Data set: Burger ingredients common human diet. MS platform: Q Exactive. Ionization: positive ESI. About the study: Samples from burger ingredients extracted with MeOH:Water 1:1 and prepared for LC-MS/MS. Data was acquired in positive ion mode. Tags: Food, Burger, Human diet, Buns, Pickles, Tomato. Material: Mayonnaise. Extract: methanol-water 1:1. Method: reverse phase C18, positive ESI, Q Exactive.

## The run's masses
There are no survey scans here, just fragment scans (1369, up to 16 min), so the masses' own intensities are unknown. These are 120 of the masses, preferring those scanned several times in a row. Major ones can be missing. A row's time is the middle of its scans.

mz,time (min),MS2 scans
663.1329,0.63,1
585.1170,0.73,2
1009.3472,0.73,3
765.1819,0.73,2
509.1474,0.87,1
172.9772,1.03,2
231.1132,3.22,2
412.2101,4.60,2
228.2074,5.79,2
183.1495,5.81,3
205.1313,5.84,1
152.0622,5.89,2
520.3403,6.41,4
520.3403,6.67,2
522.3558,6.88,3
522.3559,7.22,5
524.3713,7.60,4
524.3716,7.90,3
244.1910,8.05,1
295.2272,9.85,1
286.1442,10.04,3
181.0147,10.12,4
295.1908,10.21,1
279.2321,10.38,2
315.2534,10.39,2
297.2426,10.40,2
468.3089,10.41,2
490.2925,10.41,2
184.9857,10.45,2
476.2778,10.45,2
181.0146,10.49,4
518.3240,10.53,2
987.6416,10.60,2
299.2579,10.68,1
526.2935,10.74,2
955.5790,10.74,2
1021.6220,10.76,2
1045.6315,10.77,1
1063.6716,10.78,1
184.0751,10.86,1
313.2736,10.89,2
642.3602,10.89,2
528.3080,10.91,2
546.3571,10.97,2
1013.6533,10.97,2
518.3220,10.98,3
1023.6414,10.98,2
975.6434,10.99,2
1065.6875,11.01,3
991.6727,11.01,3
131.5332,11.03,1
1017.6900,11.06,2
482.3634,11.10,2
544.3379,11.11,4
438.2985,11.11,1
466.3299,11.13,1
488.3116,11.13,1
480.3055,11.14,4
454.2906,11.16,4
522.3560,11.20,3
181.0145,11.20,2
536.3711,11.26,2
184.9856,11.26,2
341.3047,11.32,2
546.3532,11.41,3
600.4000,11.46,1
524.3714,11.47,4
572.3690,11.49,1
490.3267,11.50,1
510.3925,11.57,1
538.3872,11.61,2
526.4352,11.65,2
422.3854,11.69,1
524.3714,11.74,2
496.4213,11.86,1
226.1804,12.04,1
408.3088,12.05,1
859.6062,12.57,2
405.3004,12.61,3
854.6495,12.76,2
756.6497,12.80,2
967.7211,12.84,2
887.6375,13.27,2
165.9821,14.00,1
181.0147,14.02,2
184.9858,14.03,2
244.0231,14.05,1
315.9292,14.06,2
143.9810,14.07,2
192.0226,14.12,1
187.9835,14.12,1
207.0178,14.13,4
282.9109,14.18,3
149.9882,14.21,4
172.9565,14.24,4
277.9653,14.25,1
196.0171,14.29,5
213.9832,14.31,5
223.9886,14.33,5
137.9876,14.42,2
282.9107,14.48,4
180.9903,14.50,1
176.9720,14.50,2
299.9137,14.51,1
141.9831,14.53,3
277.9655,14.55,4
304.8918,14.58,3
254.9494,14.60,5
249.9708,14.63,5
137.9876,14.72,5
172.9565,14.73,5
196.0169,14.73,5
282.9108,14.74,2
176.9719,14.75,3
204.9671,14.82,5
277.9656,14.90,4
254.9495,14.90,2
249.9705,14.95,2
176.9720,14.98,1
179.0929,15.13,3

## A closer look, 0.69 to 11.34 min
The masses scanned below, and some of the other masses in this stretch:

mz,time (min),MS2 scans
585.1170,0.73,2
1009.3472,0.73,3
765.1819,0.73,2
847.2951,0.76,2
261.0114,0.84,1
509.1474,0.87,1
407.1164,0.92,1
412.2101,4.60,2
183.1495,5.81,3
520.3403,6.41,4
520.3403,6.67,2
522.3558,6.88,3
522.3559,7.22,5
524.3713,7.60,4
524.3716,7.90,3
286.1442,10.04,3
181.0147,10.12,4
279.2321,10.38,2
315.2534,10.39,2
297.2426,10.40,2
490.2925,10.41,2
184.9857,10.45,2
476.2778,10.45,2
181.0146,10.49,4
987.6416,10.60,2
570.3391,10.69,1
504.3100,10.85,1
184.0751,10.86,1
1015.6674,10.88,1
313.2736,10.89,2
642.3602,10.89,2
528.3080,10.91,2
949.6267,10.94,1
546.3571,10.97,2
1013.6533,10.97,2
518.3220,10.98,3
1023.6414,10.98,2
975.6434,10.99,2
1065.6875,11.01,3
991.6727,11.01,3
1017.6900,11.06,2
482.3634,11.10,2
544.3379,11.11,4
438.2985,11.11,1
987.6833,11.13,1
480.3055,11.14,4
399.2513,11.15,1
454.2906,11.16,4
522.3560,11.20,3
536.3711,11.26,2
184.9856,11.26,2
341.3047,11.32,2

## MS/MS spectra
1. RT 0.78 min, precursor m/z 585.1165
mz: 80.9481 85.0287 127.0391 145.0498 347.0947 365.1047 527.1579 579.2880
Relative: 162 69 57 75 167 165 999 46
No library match. Formula: undetermined.

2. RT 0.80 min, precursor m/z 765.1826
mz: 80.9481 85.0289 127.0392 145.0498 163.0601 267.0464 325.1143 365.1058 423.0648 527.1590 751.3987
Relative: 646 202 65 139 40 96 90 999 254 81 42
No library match. Formula: undetermined.

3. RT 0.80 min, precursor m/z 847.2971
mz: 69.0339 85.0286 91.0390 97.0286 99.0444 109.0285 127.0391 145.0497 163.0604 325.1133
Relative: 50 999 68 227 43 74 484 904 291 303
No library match. Formula: undetermined.

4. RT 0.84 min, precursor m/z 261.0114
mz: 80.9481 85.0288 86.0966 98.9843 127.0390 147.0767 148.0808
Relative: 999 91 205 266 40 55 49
Reads as inorganic or metal-containing ion. A better scan would help confirm this. Confidence 0.78.

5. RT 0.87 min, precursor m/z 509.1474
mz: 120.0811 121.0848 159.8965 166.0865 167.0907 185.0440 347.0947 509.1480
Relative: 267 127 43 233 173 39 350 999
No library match. Formula: undetermined. Losses from the precursor: C6H10O5 to 347.0947.

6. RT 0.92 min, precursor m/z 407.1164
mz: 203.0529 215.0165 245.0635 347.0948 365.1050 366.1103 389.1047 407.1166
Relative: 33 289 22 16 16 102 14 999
Ion formula probably C14H24NaO12+. Confidence 0.80.
Assigned peaks:
- 203.0529 C6H12NaO6+
- 215.0165 C6H8NaO7+ (loss of C8H16O5)
- 245.0635 C8H14NaO7+ (loss of C6H10O5)
- 347.0948 C12H20NaO10+ (loss of C2H4O2)
- 365.1050 C12H22NaO11+ (loss of C2H2O)
- 389.1047 C14H22NaO11+ (loss of H2O)
- 407.1166 C14H24NaO12+ (precursor)

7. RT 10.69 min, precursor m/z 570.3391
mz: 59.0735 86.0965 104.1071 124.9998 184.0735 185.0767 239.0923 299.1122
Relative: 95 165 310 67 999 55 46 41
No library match. Formula: undetermined.

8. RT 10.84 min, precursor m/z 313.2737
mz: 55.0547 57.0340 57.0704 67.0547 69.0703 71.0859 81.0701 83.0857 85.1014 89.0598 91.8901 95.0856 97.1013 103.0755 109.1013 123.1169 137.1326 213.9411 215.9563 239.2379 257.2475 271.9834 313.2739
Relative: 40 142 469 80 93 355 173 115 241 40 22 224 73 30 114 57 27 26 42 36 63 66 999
The ion is C19H37O3+. Confidence 1.00. Class: Glycerolipids. May be an in-source fragment.
Assigned peaks:
- 55.0547 C4H7+
- 57.0340 C3H5O+
- 57.0704 C4H9+
- 67.0547 C5H7+
- 69.0703 C5H9+
- 71.0859 C5H11+
- 81.0701 C6H9+
- 83.0857 C6H11+
- 85.1014 C6H13+
- 95.0856 C7H11+
- 97.1013 C7H13+
- 103.0755 C5H11O2+
- 109.1013 C8H13+
- 123.1169 C9H15+ (loss of C10H22O3)
- 137.1326 C10H17+ (loss of C9H20O3)
- 239.2379 C16H31O+ (loss of C3H6O2)
- 257.2475 C16H33O2+ (loss of C3H4O)
- 313.2739 C19H37O3+ (precursor)

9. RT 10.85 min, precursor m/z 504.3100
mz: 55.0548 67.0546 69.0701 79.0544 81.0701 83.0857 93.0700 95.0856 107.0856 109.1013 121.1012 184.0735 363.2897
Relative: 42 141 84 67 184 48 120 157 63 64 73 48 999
LPE 20:3, C25H46NO7P, [M+H]+; lysophosphatidylethanolamine by its class-specific fragments. The chain is known only by its carbons and double bonds.
Assigned peaks:
- 55.0548 C4H7+
- 67.0546 C5H7+
- 69.0701 C5H9+
- 79.0544 C6H7+
- 81.0701 C6H9+
- 83.0857 C6H11+
- 93.0700 C7H9+
- 95.0856 C7H11+
- 107.0856 C8H11+
- 109.1013 C8H13+
- 121.1012 C9H13+
- 363.2897 C23H39O3+ (loss of C2H8NO4P)

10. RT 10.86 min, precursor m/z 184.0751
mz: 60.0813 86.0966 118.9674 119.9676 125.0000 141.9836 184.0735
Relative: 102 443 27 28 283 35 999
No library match. Formula: undetermined.

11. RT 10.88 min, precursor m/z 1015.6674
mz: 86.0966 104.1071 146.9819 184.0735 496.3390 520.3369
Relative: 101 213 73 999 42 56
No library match. Formula: undetermined.

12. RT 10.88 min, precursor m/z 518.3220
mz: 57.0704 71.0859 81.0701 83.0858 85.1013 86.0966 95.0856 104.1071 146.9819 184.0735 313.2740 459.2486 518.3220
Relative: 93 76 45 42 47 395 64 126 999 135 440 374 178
[M+Na]+ of C24H50NO7P. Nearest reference: LPC 16:0; the fit is partial. The spectrum gives chain length, not branching or attachment site. Compound class: lysophosphatidylcholine.
Assigned peaks:
- 57.0704 C4H9+
- 71.0859 C5H11+
- 81.0701 C6H9+
- 83.0858 C6H11+
- 85.1013 C6H13+
- 86.0966 C5H12N+
- 95.0856 C7H11+
- 104.1071 C5H14NO+
- 146.9819 C2H5NaO4P+
- 313.2740 C19H37O3+
- 459.2486 C21H41NaO7P+ (loss of C3H9N)
- 518.3220 C24H50NNaO7P+ (precursor)

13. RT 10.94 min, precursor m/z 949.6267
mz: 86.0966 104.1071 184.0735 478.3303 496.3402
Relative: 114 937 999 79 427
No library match. Formula: undetermined.

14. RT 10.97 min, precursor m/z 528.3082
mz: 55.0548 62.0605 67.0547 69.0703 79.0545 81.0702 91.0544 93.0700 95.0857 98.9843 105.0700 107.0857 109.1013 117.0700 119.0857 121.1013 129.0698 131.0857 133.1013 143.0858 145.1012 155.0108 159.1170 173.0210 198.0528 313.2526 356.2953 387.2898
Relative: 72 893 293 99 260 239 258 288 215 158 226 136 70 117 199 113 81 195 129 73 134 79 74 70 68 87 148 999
Lipid: LPE 22:5 (C27H46NO7P, [M+H]+).
Assigned peaks:
- 55.0548 C4H7+
- 62.0605 C2H8NO+
- 67.0547 C5H7+
- 69.0703 C5H9+
- 79.0545 C6H7+
- 81.0702 C6H9+
- 91.0544 C7H7+
- 93.0700 C7H9+
- 95.0857 C7H11+
- 98.9843 H4O4P+
- 105.0700 C8H9+
- 107.0857 C8H11+
- 109.1013 C8H13+
- 117.0700 C9H9+
- 119.0857 C9H11+
- 121.1013 C9H13+
- 129.0698 C10H9+
- 131.0857 C10H11+
- 133.1013 C10H13+
- 143.0858 C11H11+
- 145.1012 C11H13+
- 155.0108 C3H8O5P+
- 159.1170 C12H15+
- 173.0210 C3H10O6P+
- 198.0528 C5H13NO5P+
- 313.2526 C22H33O+
- 356.2953 C24H38NO+ (loss of C3H9O6P)
- 387.2898 C25H39O3+ (loss of C2H8NO4P)

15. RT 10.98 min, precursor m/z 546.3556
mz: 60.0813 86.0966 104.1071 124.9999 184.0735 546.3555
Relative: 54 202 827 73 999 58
lysophosphatidylcholine; LPC 20:3; C28H52NO7P; [M+H]+. The chain is known only by its carbons and double bonds.
Assigned peaks:
- 60.0813 C3H10N+
- 86.0966 C5H12N+
- 104.1071 C5H14NO+
- 124.9999 C2H6O4P+
- 184.0735 C5H15NO4P+
- 546.3555 C28H53NO7P+ (precursor)

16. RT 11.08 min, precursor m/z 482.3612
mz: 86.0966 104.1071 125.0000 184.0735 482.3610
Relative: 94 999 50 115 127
[M+H]+ of LPC O-16:0, C24H52NO6P; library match, given at the level the spectrum supports. The spectrum gives chain length, not branching or attachment site. Compound class: ether lysophosphatidylcholine.
Assigned peaks:
- 86.0966 C5H12N+
- 104.1071 C5H14NO+
- 125.0000 C2H6O4P+
- 184.0735 C5H15NO4P+
- 482.3610 C24H53NO6P+ (precursor)

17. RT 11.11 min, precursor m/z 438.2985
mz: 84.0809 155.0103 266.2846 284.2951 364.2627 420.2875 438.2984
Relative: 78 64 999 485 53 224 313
C21H44NO6P, seen as [M+H]+: LPE O-16:1. Belongs to ether lysophosphatidylethanolamine.
Assigned peaks:
- 84.0809 C5H10N+
- 155.0103 C3H8O5P+
- 266.2846 C18H36N+ (loss of C3H9O6P)
- 284.2951 C18H38NO+ (loss of C3H7O5P)
- 364.2627 C18H39NO4P+ (loss of C3H6O2)
- 420.2875 C21H43NO5P+ (loss of H2O)
- 438.2984 C21H45NO6P+ (precursor)

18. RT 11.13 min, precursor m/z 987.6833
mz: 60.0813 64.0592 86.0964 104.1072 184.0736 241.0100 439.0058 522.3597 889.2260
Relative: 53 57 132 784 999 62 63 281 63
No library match. Formula: undetermined.

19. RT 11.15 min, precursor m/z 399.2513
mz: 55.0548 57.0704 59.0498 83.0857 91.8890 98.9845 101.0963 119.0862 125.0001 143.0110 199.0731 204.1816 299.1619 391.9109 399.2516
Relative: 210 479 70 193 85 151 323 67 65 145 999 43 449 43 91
[M+H]+ of C18H39O7P: Tri(butoxyethyl)phosphate, CCCCOCCOP(=O)(OCCOCCCC)OCCOCCCC. Confidence 0.95. Class: Organic phosphoric acids and derivatives.
Possible structures for C18H39O7P [M+H]+ (probability):
- Tri(butoxyethyl)phosphate, CCCCOCCOP(=O)(OCCOCCCC)OCCOCCCC (95%)
- none of these (5%)
Assigned peaks:
- 55.0548 C4H7+
- 57.0704 C4H9+ (*CCCC)
- 59.0498 C3H7O+
- 83.0857 C6H11+
- 98.9845 H4O4P+
- 101.0963 C6H13O+ (*CCOCCCC)
- 119.0862 C9H11+
- 125.0001 C2H6O4P+
- 143.0110 C2H8O5P+
- 199.0731 C6H16O5P+
- 299.1619 C12H28O6P+ (*OP(=O)(OCCOCCCC)OCCOCCCC)
- 399.2516 C18H40O7P+ (precursor)

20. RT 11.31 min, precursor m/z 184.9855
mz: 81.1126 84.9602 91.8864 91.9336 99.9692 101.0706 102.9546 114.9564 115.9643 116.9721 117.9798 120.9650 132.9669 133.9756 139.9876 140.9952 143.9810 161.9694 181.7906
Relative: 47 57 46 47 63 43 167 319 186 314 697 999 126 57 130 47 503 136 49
Reads as inorganic or metal-containing ion. Confidence 0.80.

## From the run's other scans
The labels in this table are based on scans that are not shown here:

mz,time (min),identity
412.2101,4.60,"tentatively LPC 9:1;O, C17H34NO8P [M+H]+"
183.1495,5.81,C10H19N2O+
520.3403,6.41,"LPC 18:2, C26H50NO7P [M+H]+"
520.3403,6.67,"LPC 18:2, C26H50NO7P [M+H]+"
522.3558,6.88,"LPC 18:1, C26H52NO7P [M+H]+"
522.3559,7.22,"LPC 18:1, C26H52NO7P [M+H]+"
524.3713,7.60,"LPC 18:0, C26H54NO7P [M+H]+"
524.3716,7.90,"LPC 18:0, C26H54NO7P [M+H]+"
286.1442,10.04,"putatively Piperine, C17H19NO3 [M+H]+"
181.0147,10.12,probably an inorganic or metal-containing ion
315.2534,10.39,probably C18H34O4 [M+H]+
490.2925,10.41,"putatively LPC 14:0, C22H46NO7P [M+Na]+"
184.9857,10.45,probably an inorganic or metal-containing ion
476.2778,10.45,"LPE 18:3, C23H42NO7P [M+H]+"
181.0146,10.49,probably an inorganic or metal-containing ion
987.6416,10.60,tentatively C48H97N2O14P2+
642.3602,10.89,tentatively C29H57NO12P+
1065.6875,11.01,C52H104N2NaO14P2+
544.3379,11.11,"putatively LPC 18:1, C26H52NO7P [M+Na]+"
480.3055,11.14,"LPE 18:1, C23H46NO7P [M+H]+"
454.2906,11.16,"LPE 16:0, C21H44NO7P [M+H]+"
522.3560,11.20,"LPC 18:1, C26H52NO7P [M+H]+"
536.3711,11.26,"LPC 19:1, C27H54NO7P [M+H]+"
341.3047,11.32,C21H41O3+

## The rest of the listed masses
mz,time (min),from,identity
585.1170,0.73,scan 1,unknown
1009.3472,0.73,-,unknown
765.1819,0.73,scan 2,unknown
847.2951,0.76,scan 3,unknown
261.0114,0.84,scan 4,probably an inorganic or metal-containing ion
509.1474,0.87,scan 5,unknown
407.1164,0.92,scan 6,tentatively C14H24NaO12+
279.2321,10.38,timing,probably [M+H-2H2O]+ of the molecule that gives 315.2534 (C18H34O4)
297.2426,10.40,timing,probably [M+H-H2O]+ of the molecule that gives 315.2534 (C18H34O4)
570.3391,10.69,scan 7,unknown
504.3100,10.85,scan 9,"LPE 20:3, C25H46NO7P [M+H]+"
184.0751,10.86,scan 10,unknown
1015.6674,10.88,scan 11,unknown
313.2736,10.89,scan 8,C19H37O3+
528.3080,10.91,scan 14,"LPE 22:5, C27H46NO7P [M+H]+"
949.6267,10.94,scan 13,unknown
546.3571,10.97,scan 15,"LPC 20:3, C28H52NO7P [M+H]+"
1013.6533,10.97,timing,probably [2M+Na]+ of the molecule that gives 518.3220 (tentatively LPC 16:0 or an isomer)
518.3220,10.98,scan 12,"tentatively LPC 16:0 or an isomer, C24H50NO7P [M+Na]+"
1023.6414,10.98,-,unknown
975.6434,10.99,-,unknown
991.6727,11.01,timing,probably [2M+H]+ of the molecule that gives 518.3220 (tentatively LPC 16:0 or an isomer)
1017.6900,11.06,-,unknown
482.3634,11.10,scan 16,"putatively LPC O-16:0, C24H52NO6P [M+H]+"
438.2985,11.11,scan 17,"putatively LPE O-16:1, C21H44NO6P [M+H]+"
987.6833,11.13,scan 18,unknown
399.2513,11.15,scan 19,"Tri(butoxyethyl)phosphate, C18H39O7P [M+H]+, usually a lab contaminant"
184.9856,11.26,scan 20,probably an inorganic or metal-containing ion

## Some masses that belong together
- At 10.39 min, 3 masses probably come from one molecule, C18H34O4: 315.2534 [M+H]+, 297.2426 [M+H-H2O]+ and 279.2321 [M+H-2H2O]+.
- At 10.98 min, 3 masses probably come from one molecule, tentatively LPC 16:0 or an isomer (C24H50NO7P): 518.3220 [M+Na]+, 991.6727 [2M+H]+ and 1013.6533 [2M+Na]+.